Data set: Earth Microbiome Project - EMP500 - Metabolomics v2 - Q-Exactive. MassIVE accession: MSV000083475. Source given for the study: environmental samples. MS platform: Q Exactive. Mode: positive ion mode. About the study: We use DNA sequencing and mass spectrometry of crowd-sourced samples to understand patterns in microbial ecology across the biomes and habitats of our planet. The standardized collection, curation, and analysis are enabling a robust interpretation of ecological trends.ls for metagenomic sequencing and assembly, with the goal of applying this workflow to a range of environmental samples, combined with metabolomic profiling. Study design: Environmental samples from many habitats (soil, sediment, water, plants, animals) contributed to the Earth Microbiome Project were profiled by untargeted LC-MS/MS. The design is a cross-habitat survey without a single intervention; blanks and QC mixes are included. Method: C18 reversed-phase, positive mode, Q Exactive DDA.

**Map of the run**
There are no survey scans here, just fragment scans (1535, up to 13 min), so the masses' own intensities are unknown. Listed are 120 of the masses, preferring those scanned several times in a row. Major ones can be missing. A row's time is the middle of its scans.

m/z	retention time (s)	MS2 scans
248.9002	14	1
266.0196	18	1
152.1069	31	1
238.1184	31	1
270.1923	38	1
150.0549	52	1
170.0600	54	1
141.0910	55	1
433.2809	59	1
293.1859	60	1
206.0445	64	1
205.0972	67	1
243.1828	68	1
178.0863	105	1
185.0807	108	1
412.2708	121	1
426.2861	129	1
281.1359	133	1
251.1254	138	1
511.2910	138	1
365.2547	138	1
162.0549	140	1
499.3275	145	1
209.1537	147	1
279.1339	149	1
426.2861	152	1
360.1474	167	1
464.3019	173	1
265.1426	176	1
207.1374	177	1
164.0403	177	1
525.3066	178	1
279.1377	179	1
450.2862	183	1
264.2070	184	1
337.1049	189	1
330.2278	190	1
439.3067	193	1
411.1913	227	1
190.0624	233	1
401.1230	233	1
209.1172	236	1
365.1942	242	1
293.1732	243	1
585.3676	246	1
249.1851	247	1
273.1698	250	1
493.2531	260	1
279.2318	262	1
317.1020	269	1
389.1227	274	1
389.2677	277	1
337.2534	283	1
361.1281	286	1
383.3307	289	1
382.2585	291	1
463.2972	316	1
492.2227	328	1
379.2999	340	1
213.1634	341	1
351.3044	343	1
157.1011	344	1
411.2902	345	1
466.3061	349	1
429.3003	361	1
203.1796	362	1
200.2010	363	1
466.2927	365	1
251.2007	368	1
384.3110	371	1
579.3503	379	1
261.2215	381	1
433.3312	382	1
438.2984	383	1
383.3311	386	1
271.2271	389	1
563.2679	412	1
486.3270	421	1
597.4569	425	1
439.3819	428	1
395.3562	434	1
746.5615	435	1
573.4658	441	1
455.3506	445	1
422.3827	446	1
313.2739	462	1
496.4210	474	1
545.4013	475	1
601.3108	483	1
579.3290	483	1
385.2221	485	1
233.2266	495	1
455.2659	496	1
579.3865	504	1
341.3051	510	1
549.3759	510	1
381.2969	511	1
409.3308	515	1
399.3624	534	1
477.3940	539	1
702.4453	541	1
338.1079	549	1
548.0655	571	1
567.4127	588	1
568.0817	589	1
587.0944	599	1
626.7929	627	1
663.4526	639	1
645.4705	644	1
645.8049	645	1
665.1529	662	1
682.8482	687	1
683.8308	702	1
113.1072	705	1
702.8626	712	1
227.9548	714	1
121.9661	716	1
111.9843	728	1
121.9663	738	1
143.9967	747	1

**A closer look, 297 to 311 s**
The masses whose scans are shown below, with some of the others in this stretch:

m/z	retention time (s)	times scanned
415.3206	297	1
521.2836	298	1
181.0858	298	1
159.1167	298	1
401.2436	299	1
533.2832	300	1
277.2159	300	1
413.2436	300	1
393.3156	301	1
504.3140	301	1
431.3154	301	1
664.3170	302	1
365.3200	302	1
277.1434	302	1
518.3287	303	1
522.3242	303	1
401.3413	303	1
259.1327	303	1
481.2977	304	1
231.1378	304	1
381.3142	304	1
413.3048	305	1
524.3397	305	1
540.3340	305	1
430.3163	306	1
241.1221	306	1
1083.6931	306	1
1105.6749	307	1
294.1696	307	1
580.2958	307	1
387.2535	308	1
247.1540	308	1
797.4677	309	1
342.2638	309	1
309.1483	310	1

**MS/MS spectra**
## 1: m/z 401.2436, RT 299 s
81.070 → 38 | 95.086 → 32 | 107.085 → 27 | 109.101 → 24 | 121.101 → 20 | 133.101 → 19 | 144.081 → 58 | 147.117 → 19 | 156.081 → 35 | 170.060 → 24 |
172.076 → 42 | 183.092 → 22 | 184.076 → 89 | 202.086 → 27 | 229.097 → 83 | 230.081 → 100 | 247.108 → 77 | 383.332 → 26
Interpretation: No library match. Formula candidates: C23H33N2O4+ 0.80. Top candidate: [M+H]+ of C23H32N2O4. Under C23H33N2O4+: assigned ions: 247.108 C13H15N2O3+, 230.081 C13H12NO3+, 229.097 C13H13N2O2+, 202.086 C12H12NO2+, 184.076 C12H10NO+, 183.092 C12H11N2+, 172.076 C11H10NO+, 170.060 C11H8NO+, 156.081 C11H10N+, 147.117 C11H15+, 144.081 C10H10N+, 133.101 C10H13+, 121.101 C9H13+, 109.101 C8H13+, 107.085 C8H11+, 95.086 C7H11+, 81.070 C6H9+.

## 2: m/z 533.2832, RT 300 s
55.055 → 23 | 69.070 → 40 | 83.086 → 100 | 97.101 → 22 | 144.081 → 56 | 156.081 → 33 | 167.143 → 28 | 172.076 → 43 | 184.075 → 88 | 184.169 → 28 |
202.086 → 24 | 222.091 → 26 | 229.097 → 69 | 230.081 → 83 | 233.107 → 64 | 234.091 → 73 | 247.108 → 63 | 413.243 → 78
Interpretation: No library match. Formula candidates: C26H42N2NaO8+ 0.25. Fragments with one fitting formula: 167.143 C11H19O+, 156.081 C11H10N+, 144.081 C10H10N+, 97.101 C7H13+, 83.086 C6H11+, 69.070 C5H9+, 55.055 C4H7+.

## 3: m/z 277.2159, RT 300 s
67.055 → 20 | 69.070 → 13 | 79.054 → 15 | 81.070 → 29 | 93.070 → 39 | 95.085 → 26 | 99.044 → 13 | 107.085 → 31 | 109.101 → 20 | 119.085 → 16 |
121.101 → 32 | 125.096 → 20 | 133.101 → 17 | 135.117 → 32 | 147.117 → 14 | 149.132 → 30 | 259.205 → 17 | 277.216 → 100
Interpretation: Ion formula C18H29O2+; adduct and structure open.
Peaks: 67.055 C5H7+ | 69.070 C5H9+ | 79.054 C6H7+ | 81.070 C6H9+ | 93.070 C7H9+ | 95.085 C7H11+ | 99.044 C5H7O2+ | 107.085 C8H11+ | 109.101 C8H13+ | 119.085 C9H11+ | 121.101 C9H13+ | 125.096 C8H13O+ | 133.101 C10H13+ | 135.117 C10H15+ | 147.117 C11H15+ | 149.132 C11H17+ | 259.205 C18H27O+ loss of H2O | 277.216 C18H29O2+ precursor

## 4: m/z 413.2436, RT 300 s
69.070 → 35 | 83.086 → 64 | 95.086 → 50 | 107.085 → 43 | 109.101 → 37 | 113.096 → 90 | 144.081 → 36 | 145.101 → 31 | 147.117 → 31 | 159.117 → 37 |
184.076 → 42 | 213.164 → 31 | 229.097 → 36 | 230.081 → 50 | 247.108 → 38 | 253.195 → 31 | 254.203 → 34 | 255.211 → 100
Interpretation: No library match. Formula candidates: C24H33N2O4+ 0.84. Top candidate: [M+H]+ of C24H32N2O4. Under C24H33N2O4+: assigned product ions: 255.211 C19H27+, 253.195 C19H25+, 247.108 C13H15N2O3+, 230.081 C13H12NO3+, 229.097 C13H13N2O2+, 213.164 C16H21+, 184.076 C12H10NO+, 159.117 C12H15+, 147.117 C11H15+, 145.101 C11H13+, 144.081 C10H10N+, 113.096 C7H13O+, 109.101 C8H13+, 107.085 C8H11+, 95.086 C7H11+, 83.086 C6H11+, 69.070 C5H9+.

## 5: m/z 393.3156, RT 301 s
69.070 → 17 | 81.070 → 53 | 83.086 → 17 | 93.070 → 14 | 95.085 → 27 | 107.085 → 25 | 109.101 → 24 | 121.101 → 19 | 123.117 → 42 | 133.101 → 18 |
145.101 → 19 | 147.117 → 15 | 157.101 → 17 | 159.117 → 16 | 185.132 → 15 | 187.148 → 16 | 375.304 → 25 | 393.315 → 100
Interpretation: Formula only (level 4): ion C28H41O+; adduct uncertain.
Peaks: 69.070 C5H9+ | 81.070 C6H9+ | 83.086 C6H11+ | 93.070 C7H9+ | 95.085 C7H11+ | 107.085 C8H11+ | 109.101 C8H13+ | 121.101 C9H13+ | 123.117 C9H15+ | 133.101 C10H13+ | 145.101 C11H13+ | 147.117 C11H15+ | 157.101 C12H13+ | 159.117 C12H15+ | 185.132 C14H17+ | 187.148 C14H19+ | 375.304 C28H39+ loss of H2O | 393.315 C28H41O+ precursor

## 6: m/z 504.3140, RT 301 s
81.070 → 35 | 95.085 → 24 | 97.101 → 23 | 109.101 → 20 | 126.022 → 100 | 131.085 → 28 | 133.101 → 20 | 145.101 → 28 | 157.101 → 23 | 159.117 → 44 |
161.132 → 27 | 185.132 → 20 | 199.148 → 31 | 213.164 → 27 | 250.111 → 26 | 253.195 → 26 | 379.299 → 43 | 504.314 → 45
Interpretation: Tentative composition C29H46NO4S+. Another ion of the same compound would help confirm this.
Peaks: 81.070 C6H9+ | 95.085 C7H11+ | 97.101 C7H13+ | 109.101 C8H13+ | 126.022 C2H8NO3S+ | 131.085 C10H11+ | 133.101 C10H13+ | 145.101 C11H13+ | 157.101 C12H13+ | 159.117 C12H15+ | 161.132 C12H17+ | 185.132 C14H17+ | 199.148 C15H19+ | 213.164 C16H21+ | 250.111 C10H20NO4S+ | 253.195 C19H25+ | 379.299 C27H39O+ | 504.314 C29H46NO4S+ precursor

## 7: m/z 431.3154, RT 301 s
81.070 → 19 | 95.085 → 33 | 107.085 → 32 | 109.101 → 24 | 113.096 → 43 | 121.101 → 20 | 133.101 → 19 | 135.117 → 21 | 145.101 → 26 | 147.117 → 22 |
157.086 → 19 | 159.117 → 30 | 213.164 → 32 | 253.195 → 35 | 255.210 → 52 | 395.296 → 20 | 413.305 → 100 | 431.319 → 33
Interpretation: Ion formula C27H43O4+; adduct and structure open. Class: Steroids and steroid derivatives.
Peaks: 81.070 C6H9+ | 95.085 C7H11+ | 107.085 C8H11+ | 109.101 C8H13+ | 113.096 C7H13O+ | 121.101 C9H13+ | 133.101 C10H13+ | 135.117 C10H15+ | 145.101 C11H13+ | 147.117 C11H15+ | 157.086 C8H13O3+ | 159.117 C12H15+ | 213.164 C16H21+ | 253.195 C19H25+ | 255.210 C19H27+ | 395.296 C27H39O2+ loss of 2 H2O | 413.305 C27H41O3+ loss of H2O | 431.319 C27H43O4+ precursor

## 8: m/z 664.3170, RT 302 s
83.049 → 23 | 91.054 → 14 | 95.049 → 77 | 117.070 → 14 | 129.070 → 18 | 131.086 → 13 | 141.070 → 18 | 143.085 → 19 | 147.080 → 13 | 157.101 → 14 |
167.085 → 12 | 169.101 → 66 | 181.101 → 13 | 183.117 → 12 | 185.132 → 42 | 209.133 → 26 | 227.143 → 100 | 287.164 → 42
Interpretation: C30H50NO15+; most likely C30H46O15 as [M+NH4]+. No structure assigned.
Peaks: 83.049 C5H7O+ | 91.054 C7H7+ | 95.049 C6H7O+ | 117.070 C9H9+ | 129.070 C10H9+ | 131.086 C10H11+ | 141.070 C11H9+ | 143.085 C11H11+ | 147.080 C10H11O+ | 157.101 C12H13+ | 167.085 C13H11+ | 169.101 C13H13+ | 181.101 C14H13+ | 183.117 C14H15+ | 185.132 C14H17+ | 209.133 C16H17+ | 227.143 C16H19O+ | 287.164 C18H23O3+

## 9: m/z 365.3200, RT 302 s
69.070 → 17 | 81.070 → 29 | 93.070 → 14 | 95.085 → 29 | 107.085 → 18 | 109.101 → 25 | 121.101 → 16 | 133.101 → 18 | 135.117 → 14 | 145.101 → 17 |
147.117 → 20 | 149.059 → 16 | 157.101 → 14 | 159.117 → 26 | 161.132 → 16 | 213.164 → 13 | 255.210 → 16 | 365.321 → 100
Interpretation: Ion formula C27H41+; adduct and structure open. Class: Steroids and steroid derivatives.
Peaks: 69.070 C5H9+ | 81.070 C6H9+ | 93.070 C7H9+ | 95.085 C7H11+ | 107.085 C8H11+ | 109.101 C8H13+ | 121.101 C9H13+ | 133.101 C10H13+ | 135.117 C10H15+ | 145.101 C11H13+ | 147.117 C11H15+ | 157.101 C12H13+ | 159.117 C12H15+ | 161.132 C12H17+ | 213.164 C16H21+ | 255.210 C19H27+ | 365.321 C27H41+ precursor

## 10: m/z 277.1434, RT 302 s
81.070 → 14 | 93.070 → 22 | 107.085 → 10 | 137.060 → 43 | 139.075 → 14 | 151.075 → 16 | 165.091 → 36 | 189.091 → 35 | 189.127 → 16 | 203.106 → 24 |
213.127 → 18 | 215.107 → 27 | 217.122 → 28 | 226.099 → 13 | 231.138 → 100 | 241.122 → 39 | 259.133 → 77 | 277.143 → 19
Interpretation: Ion formula C16H21O4+; adduct and structure open.
Peaks: 81.070 C6H9+ | 93.070 C7H9+ | 107.085 C8H11+ | 137.060 C8H9O2+ | 139.075 C8H11O2+ | 151.075 C9H11O2+ | 165.091 C10H13O2+ | 189.091 C12H13O2+ loss of C4H8O2 | 189.127 C13H17O+ loss of C3H4O3 | 203.106 C13H15O2+ loss of C3H6O2 | 213.127 C15H17O+ loss of CH2O2 + H2O | 215.107 C14H15O2+ loss of C2H6O2 | 217.122 C14H17O2+ loss of C2H4O2 | 226.099 C15H14O2+• | 231.138 C15H19O2+ loss of CH2O2 | 241.122 C16H17O2+ loss of 2 H2O | 259.133 C16H19O3+ loss of H2O | 277.143 C16H21O4+ precursor
Ranked candidates: CC1=C(C)C(=O)C(CCC2(C)CCC(=O)O2)=C(C)C1=O as [M+H]+: 0.11 | CC(=CCC1=C(C)C(=O)C(C)=C(C)C1=O)CCC(=O)O as [M+H]+: 0.07 | Tocopheronic acid, CC1=C(C)C(=O)C(CCC(C)(O)CCC(=O)O)=C(C)C1=O as [M+H-H2O]+: 0.06 | not listed: 0.76

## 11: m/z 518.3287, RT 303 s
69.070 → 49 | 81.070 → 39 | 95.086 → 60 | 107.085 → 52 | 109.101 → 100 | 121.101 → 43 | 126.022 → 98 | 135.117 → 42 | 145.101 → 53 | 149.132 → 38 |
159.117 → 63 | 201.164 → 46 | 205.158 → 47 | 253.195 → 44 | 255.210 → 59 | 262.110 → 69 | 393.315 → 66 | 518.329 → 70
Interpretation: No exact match. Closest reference: (((7a,12b)-7,12-dihydroxy-24-oxocholan-24-yl)amino)ethanesulfonic acid, CC(CCC(=O)NCCS(=O)(=O)O)C1CCC2C3C(O)CC4CCCCC4(C)C3CC(O)C12C ([M+H-2H2O]+ 464.2829), shifted by +54.0470 (+C4H6). That gives C30H48NO4S+. The link is tentative.
Peaks: 69.070 C5H9+ | 81.070 C6H9+ | 95.086 C7H11+ | 107.085 C8H11+ | 109.101 C8H13+ | 121.101 C9H13+ | 126.022 C2H8NO3S+ | 135.117 C10H15+ | 145.101 C11H13+ | 149.132 C11H17+ | 159.117 C12H15+ | 201.164 C15H21+ | 253.195 C19H25+ | 255.210 C19H27+ | 262.110 C11H20NO4S+ | 393.315 C28H41O+ | 518.329 C30H48NO4S+ precursor

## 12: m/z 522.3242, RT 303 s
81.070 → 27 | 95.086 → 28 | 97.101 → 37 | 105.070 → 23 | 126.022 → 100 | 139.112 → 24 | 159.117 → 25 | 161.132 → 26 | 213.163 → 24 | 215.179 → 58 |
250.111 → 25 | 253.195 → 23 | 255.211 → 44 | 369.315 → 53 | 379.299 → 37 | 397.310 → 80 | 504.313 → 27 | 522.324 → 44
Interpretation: Ion formula C29H48NO5S+; adduct and structure open. Class: Steroids and steroid derivatives.
Peaks: 81.070 C6H9+ | 95.086 C7H11+ | 97.101 C7H13+ | 105.070 C8H9+ | 126.022 C2H8NO3S+ | 139.112 C9H15O+ | 159.117 C12H15+ | 161.132 C12H17+ | 213.163 C16H21+ | 215.179 C16H23+ | 250.111 C10H20NO4S+ | 253.195 C19H25+ | 255.211 C19H27+ | 369.315 C26H41O+ | 379.299 C27H39O+ | 397.310 C27H41O2+ | 504.313 C29H46NO4S+ loss of H2O | 522.324 C29H48NO5S+ precursor

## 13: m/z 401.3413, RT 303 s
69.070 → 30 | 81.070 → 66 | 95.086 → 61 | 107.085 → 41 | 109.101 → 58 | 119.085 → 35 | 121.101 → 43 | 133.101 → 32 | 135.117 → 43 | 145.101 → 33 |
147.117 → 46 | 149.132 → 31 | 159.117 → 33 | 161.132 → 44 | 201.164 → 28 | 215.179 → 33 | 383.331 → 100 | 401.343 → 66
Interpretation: Ion formula C27H45O2+; adduct and structure open. Class: Steroids and steroid derivatives.
Peaks: 69.070 C5H9+ | 81.070 C6H9+ | 95.086 C7H11+ | 107.085 C8H11+ | 109.101 C8H13+ | 119.085 C9H11+ | 121.101 C9H13+ | 133.101 C10H13+ | 135.117 C10H15+ | 145.101 C11H13+ | 147.117 C11H15+ | 149.132 C11H17+ | 159.117 C12H15+ | 161.132 C12H17+ | 201.164 C15H21+ | 215.179 C16H23+ | 383.331 C27H43O+ loss of H2O | 401.343 C27H45O2+ precursor

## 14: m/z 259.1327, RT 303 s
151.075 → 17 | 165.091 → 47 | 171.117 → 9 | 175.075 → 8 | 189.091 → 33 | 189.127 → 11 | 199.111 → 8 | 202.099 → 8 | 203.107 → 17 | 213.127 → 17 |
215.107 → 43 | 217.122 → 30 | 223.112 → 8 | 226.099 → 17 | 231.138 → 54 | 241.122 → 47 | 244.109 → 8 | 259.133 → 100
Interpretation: Ion formula C16H19O3+; adduct and structure open.
Peaks: 151.075 C9H11O2+ | 165.091 C10H13O2+ loss of C6H6O | 171.117 C13H15+ loss of C3H4O3 | 175.075 C11H11O2+ loss of C5H8O | 189.091 C12H13O2+ loss of C4H6O | 189.127 C13H17O+ loss of C3H2O2 | 199.111 C14H15O+ loss of C2H4O2 | 202.099 C13H14O2+• | 203.107 C13H15O2+ loss of C3H4O | 213.127 C15H17O+ loss of CH2O2 | 215.107 C14H15O2+ loss of C2H4O | 217.122 C14H17O2+ loss of C2H2O | 223.112 C16H15O+ loss of 2 H2O | 226.099 C15H14O2+• | 231.138 C15H19O2+ loss of CO | 241.122 C16H17O2+ loss of H2O | 244.109 C15H16O3+• | 259.133 C16H19O3+ precursor

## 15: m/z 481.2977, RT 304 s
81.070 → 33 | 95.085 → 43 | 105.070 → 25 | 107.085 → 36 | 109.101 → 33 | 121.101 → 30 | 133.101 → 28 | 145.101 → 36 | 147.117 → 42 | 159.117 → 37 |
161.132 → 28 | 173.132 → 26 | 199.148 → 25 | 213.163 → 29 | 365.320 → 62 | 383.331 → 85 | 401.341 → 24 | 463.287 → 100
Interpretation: Ion formula C27H45O5S+; adduct and structure open. Class: Steroids and steroid derivatives.
Peaks: 81.070 C6H9+ | 95.085 C7H11+ | 105.070 C8H9+ | 107.085 C8H11+ | 109.101 C8H13+ | 121.101 C9H13+ | 133.101 C10H13+ | 145.101 C11H13+ | 147.117 C11H15+ | 159.117 C12H15+ | 161.132 C12H17+ | 173.132 C13H17+ | 199.148 C15H19+ | 213.163 C16H21+ | 383.331 C27H43O+ loss of H2O4S | 401.341 C27H45O2+ loss of SO3 | 463.287 C27H43O4S+ loss of H2O

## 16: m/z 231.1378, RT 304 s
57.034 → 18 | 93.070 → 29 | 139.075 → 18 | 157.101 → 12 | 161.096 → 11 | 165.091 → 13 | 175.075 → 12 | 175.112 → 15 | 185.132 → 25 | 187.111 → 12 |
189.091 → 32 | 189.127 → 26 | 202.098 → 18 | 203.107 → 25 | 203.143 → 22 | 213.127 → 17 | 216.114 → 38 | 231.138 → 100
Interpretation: Ion formula C15H19O2+; adduct and structure open.
Peaks: 57.034 C3H5O+ | 93.070 C7H9+ | 139.075 C8H11O2+ loss of C7H8 | 157.101 C12H13+ loss of C3H6O2 | 161.096 C11H13O+ loss of C4H6O | 165.091 C10H13O2+ loss of C5H6 | 175.075 C11H11O2+ loss of C4H8 | 175.112 C12H15O+ loss of C3H4O | 185.132 C14H17+ loss of CH2O2 | 187.111 C13H15O+ loss of C2H4O | 189.091 C12H13O2+ loss of C3H6 | 189.127 C13H17O+ loss of C2H2O | 202.098 C13H14O2+• | 203.107 C13H15O2+ loss of C2H4 | 203.143 C14H19O+ loss of CO | 213.127 C15H17O+ loss of H2O | 216.114 C14H16O2+• | 231.138 C15H19O2+ precursor

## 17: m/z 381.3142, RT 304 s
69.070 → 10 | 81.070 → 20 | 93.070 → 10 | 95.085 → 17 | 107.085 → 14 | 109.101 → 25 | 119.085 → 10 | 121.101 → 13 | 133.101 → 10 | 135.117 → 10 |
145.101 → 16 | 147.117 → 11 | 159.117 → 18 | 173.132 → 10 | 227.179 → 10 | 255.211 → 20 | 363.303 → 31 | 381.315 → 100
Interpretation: Ion formula C27H41O+; adduct and structure open. Class: Steroids and steroid derivatives.
Peaks: 69.070 C5H9+ | 81.070 C6H9+ | 93.070 C7H9+ | 95.085 C7H11+ | 107.085 C8H11+ | 109.101 C8H13+ | 119.085 C9H11+ | 121.101 C9H13+ | 133.101 C10H13+ | 135.117 C10H15+ | 145.101 C11H13+ | 147.117 C11H15+ | 159.117 C12H15+ | 173.132 C13H17+ | 227.179 C17H23+ | 255.211 C19H27+ | 381.315 C27H41O+ precursor

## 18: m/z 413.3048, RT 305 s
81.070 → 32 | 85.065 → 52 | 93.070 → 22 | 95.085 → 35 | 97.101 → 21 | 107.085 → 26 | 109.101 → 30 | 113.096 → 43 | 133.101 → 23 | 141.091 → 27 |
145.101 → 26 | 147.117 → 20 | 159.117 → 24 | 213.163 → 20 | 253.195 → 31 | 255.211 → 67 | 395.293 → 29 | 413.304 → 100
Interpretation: Precursor ion composition C27H41O3+; no structure assigned.
Peaks: 81.070 C6H9+ | 85.065 C5H9O+ | 93.070 C7H9+ | 95.085 C7H11+ | 97.101 C7H13+ | 107.085 C8H11+ | 109.101 C8H13+ | 113.096 C7H13O+ | 133.101 C10H13+ | 141.091 C8H13O2+ | 145.101 C11H13+ | 147.117 C11H15+ | 159.117 C12H15+ | 213.163 C16H21+ | 253.195 C19H25+ | 255.211 C19H27+ | 395.293 C27H39O2+ loss of H2O | 413.304 C27H41O3+ precursor

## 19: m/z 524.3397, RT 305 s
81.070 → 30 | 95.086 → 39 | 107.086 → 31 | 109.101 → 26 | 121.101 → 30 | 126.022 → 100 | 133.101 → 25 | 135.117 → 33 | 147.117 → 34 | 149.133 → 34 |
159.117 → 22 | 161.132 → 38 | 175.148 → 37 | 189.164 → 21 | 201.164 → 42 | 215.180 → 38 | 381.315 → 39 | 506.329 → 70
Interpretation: Tentatively 3alpha,7alpha-dihydroxy-5beta-cholestan-26-oyl taurine, CC(CCCC(C)C1CCC2C3C(O)CC4CC(O)CCC4(C)C3CCC12C)C(=O)NCCS(=O)(=O)O or a related isomer (C29H51NO6S, [M+H-H2O]+). Class: Steroids and steroid derivatives.
Peaks: 81.070 C6H9+ | 95.086 C7H11+ | 107.086 C8H11+ | 109.101 C8H13+ | 121.101 C9H13+ | 126.022 C2H8NO3S+ | 133.101 C10H13+ | 135.117 C10H15+ | 147.117 C11H15+ | 149.133 C11H17+ | 159.117 C12H15+ | 161.132 C12H17+ | 175.148 C13H19+ | 189.164 C14H21+ | 201.164 C15H21+ | 215.180 C16H23+ | 381.315 C27H41O+ | 506.329 C29H48NO4S+ loss of H2O
Ranked candidates for C29H51NO6S [M+H-H2O]+: 3alpha,7alpha-dihydroxy-5beta-cholestan-26-oyl taurine, CC(CCCC(C)C1CCC2C3C(O)CC4CC(O)CCC4(C)C3CCC12C)C(=O)NCCS(=O)(=O)O: 0.41 | not listed: 0.59

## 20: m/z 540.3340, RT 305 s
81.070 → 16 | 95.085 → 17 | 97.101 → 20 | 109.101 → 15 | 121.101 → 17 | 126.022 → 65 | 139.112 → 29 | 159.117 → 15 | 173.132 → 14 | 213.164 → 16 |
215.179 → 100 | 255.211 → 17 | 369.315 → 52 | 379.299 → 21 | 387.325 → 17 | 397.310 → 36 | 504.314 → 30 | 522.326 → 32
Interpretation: Tentative composition C29H50NO6S+.
Peaks: 81.070 C6H9+ | 95.085 C7H11+ | 97.101 C7H13+ | 109.101 C8H13+ | 121.101 C9H13+ | 126.022 C2H8NO3S+ | 139.112 C9H15O+ | 159.117 C12H15+ | 173.132 C13H17+ | 213.164 C16H21+ | 215.179 C16H23+ | 255.211 C19H27+ | 369.315 C26H41O+ | 379.299 C27H39O+ | 387.325 C26H43O2+ | 397.310 C27H41O2+ | 504.314 C29H46NO4S+ loss of 2 H2O | 522.326 C29H48NO5S+ loss of H2O

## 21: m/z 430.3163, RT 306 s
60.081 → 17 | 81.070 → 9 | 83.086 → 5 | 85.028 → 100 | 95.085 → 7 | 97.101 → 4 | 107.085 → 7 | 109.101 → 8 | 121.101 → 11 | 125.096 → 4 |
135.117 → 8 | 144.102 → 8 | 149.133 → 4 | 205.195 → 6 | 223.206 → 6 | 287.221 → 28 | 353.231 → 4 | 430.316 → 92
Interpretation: Lipid: CAR 16:1;O2 (C23H43NO6, [M+H]+). Only the carbons, unsaturation and extra oxygens of the chain are known.
Peaks: 60.081 C3H10N+ | 81.070 C6H9+ | 83.086 C6H11+ | 85.028 C4H5O2+ | 95.085 C7H11+ | 107.085 C8H11+ | 109.101 C8H13+ | 121.101 C9H13+ | 125.096 C8H13O+ | 135.117 C10H15+ | 144.102 C7H14NO2+ | 205.195 C15H25+ | 223.206 C15H27O+ | 287.221 C16H31O4+ | 353.231 C20H33O5+ | 430.316 C23H44NO6+ precursor

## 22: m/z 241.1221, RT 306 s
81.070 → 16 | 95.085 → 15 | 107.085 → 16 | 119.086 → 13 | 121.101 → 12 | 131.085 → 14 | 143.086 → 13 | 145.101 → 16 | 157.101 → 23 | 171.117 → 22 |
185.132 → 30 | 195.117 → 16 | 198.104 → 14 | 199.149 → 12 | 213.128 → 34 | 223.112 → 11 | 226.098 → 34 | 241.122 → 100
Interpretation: Ion formula C16H17O2+; adduct and structure open.
Peaks: 81.070 C6H9+ | 95.085 C7H11+ | 107.085 C8H11+ | 119.086 C9H11+ | 121.101 C9H13+ | 131.085 C10H11+ | 143.086 C11H11+ loss of C5H6O2 | 145.101 C11H13+ loss of C5H4O2 | 157.101 C12H13+ loss of C4H4O2 | 171.117 C13H15+ loss of C3H2O2 | 185.132 C14H17+ loss of C2O2 | 195.117 C15H15+ loss of CH2O2 | 198.104 C14H14O+• | 213.128 C15H17O+ loss of CO | 223.112 C16H15O+ loss of H2O | 226.098 C15H14O2+• | 241.122 C16H17O2+ precursor

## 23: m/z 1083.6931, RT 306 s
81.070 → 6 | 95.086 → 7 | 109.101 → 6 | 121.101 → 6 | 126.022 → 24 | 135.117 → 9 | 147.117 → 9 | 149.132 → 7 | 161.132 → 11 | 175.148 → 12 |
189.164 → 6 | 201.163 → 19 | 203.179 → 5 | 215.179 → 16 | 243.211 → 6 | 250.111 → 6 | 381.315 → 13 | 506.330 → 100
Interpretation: Appears at about the same time as scan 19, and the two masses fit one molecule, C29H51NO6S, as [M+H-H2O]+ there and [2M+H]+ here. That would make the ion C58H103N2O12S2+.
Peaks: 81.070 C6H9+ | 95.086 C7H11+ | 109.101 C8H13+ | 121.101 C9H13+ | 126.022 C2H8NO3S+ | 135.117 C10H15+ | 147.117 C11H15+ | 149.132 C11H17+ | 161.132 C12H17+ | 175.148 C13H19+ | 189.164 C14H21+ | 201.163 C15H21+ | 203.179 C15H23+ | 215.179 C16H23+ | 243.211 C18H27+ | 250.111 C10H20NO4S+ | 381.315 C27H41O+ | 506.330 C29H48NO4S+

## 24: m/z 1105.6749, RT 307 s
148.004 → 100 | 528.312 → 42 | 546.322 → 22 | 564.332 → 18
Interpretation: Tentative composition C58H102N2NaO12S2+. Another ion of the same compound would help confirm this.

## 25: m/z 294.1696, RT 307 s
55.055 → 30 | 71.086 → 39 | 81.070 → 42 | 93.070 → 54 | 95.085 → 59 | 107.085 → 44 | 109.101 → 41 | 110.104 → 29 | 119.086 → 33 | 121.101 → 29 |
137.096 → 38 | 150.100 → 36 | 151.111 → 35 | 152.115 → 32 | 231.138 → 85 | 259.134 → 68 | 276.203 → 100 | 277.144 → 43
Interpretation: Tentative composition C16H24NO4+.
Peaks: 55.055 C4H7+ | 71.086 C5H11+ | 81.070 C6H9+ | 93.070 C7H9+ | 95.085 C7H11+ | 107.085 C8H11+ | 109.101 C8H13+ | 119.086 C9H11+ | 121.101 C9H13+ | 137.096 C9H13O+ | 151.111 C10H15O+ | 231.138 C15H19O2+ loss of CH5NO2 | 277.144 C16H21O4+ loss of NH3

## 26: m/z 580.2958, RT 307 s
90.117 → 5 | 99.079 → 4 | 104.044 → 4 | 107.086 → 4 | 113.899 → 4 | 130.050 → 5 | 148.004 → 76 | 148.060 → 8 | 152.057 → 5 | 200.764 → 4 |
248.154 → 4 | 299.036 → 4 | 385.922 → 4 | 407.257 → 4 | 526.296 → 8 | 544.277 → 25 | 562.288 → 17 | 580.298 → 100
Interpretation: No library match. Formula: undetermined. Fragments with one fitting formula: 148.060 C5H10NO4+, 130.050 C5H8NO3+, 107.086 C8H11+.

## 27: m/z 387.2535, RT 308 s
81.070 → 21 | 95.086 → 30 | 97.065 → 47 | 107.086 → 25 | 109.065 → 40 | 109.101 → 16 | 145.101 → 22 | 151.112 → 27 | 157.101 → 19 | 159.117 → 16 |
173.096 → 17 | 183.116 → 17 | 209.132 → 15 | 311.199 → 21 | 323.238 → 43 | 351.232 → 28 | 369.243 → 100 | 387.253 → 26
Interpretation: C24H35O4+; most likely C24H34O4 as [M+H]+. No structure assigned. Class: Steroids and steroid derivatives.
Peaks: 81.070 C6H9+ | 95.086 C7H11+ | 97.065 C6H9O+ | 107.086 C8H11+ | 109.065 C7H9O+ | 109.101 C8H13+ | 145.101 C11H13+ | 151.112 C10H15O+ | 157.101 C12H13+ | 159.117 C12H15+ | 173.096 C12H13O+ | 183.116 C14H15+ | 209.132 C16H17+ | 323.238 C23H31O+ loss of CH2O2 + H2O | 351.232 C24H31O2+ loss of 2 H2O | 369.243 C24H33O3+ loss of H2O | 387.253 C24H35O4+ precursor
Ranked candidates for C24H34O4 [M+H]+: 3,12-Dioxochol-4-en-24-oic Acid, CC(CCC(=O)O)C1CCC2C3CCC4=CC(=O)CCC4(C)C3CC(=O)C12C: 0.41 | not listed: 0.59

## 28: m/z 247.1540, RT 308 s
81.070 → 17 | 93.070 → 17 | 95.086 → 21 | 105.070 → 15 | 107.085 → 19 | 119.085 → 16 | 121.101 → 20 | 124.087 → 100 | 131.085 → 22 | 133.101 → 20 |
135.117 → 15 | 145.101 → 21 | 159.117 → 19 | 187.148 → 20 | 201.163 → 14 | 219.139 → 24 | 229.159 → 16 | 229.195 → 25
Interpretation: Ion formula C12H23O5+; adduct and structure open. A better scan would help confirm this.

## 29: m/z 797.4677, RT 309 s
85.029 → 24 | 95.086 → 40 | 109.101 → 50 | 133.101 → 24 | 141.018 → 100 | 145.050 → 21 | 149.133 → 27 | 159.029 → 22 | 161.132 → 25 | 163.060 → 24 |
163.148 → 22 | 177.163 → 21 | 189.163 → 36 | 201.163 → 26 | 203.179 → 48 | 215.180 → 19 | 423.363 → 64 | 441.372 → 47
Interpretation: Tentatively Soyasaponin III, CC1(C)CC(O)C2(C)CCC3(C)C(=CCC4C5(C)CCC(OC6OC(C(=O)O)C(O)C(O)C6OC6OC(CO)C(O)C(O)C6O)C(C)(CO)C5CCC43C)C2C1 or a related isomer (C42H68O14, [M+H]+).
Peaks: 85.029 C4H5O2+ | 95.086 C7H11+ | 109.101 C8H13+ | 133.101 C10H13+ | 141.018 C6H5O4+ | 145.050 C6H9O4+ | 149.133 C11H17+ | 159.029 C6H7O5+ | 161.132 C12H17+ | 163.060 C6H11O5+ | 163.148 C12H19+ | 177.163 C13H21+ | 189.163 C14H21+ | 201.163 C15H21+ | 203.179 C15H23+ | 215.180 C16H23+ | 423.363 C30H47O+ | 441.372 C30H49O2+
Ranked candidates for C42H68O14 [M+H]+: Soyasaponin III, CC1(C)CC(O)C2(C)CCC3(C)C(=CCC4C5(C)CCC(OC6OC(C(=O)O)C(O)C(O)C6OC6OC(CO)C(O)C(O)C6O)C(C)(CO)C5CCC43C)C2C1: 0.29 | not listed: 0.71

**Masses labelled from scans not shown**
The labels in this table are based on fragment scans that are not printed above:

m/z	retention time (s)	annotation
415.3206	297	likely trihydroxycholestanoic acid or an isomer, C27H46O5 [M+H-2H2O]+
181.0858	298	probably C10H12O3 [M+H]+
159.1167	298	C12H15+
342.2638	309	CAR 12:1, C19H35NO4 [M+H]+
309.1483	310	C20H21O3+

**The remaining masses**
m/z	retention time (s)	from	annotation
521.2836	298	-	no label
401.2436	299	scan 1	no label
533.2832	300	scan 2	no label
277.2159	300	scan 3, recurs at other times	C18H29O2+ (perhaps background, or a peak's tail)
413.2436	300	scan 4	no label
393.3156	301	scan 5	C28H41O+
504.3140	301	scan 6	tentatively C29H46NO4S+
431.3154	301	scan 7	C27H43O4+
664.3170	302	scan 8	probably C30H46O15 [M+NH4]+
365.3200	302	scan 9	C27H41+
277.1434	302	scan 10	C16H21O4+
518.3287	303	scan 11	C30H48NO4S+
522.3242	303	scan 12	C29H48NO5S+
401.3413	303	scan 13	C27H45O2+
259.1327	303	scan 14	C16H19O3+
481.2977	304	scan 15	C27H45O5S+
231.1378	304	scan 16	C15H19O2+
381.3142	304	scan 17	C27H41O+
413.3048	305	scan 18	C27H41O3+
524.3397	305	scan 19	tentatively 3alpha,7alpha-dihydroxy-5beta-cholestan-26-oyl taurine or an isomer, C29H51NO6S [M+H-H2O]+
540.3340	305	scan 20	tentatively C29H50NO6S+
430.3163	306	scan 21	CAR 16:1;O2, C23H43NO6 [M+H]+
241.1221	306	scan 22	C16H17O2+
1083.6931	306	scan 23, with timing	probably [2M+H]+ of the molecule that gives 524.3397 (C29H51NO6S)
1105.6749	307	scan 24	tentatively C58H102N2NaO12S2+
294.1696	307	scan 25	tentatively C16H24NO4+
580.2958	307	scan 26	no label
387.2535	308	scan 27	probably C24H34O4 [M+H]+
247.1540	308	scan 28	probably C12H23O5+
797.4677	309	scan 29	tentatively Soyasaponin III or an isomer, C42H68O14 [M+H]+

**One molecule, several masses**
- At 305 s, 2 masses probably come from one molecule, tentatively 3alpha,7alpha-dihydroxy-5beta-cholestan-26-oyl taurine or an isomer (C29H51NO6S): 524.3397 [M+H-H2O]+ and 1083.6931 [2M+H]+.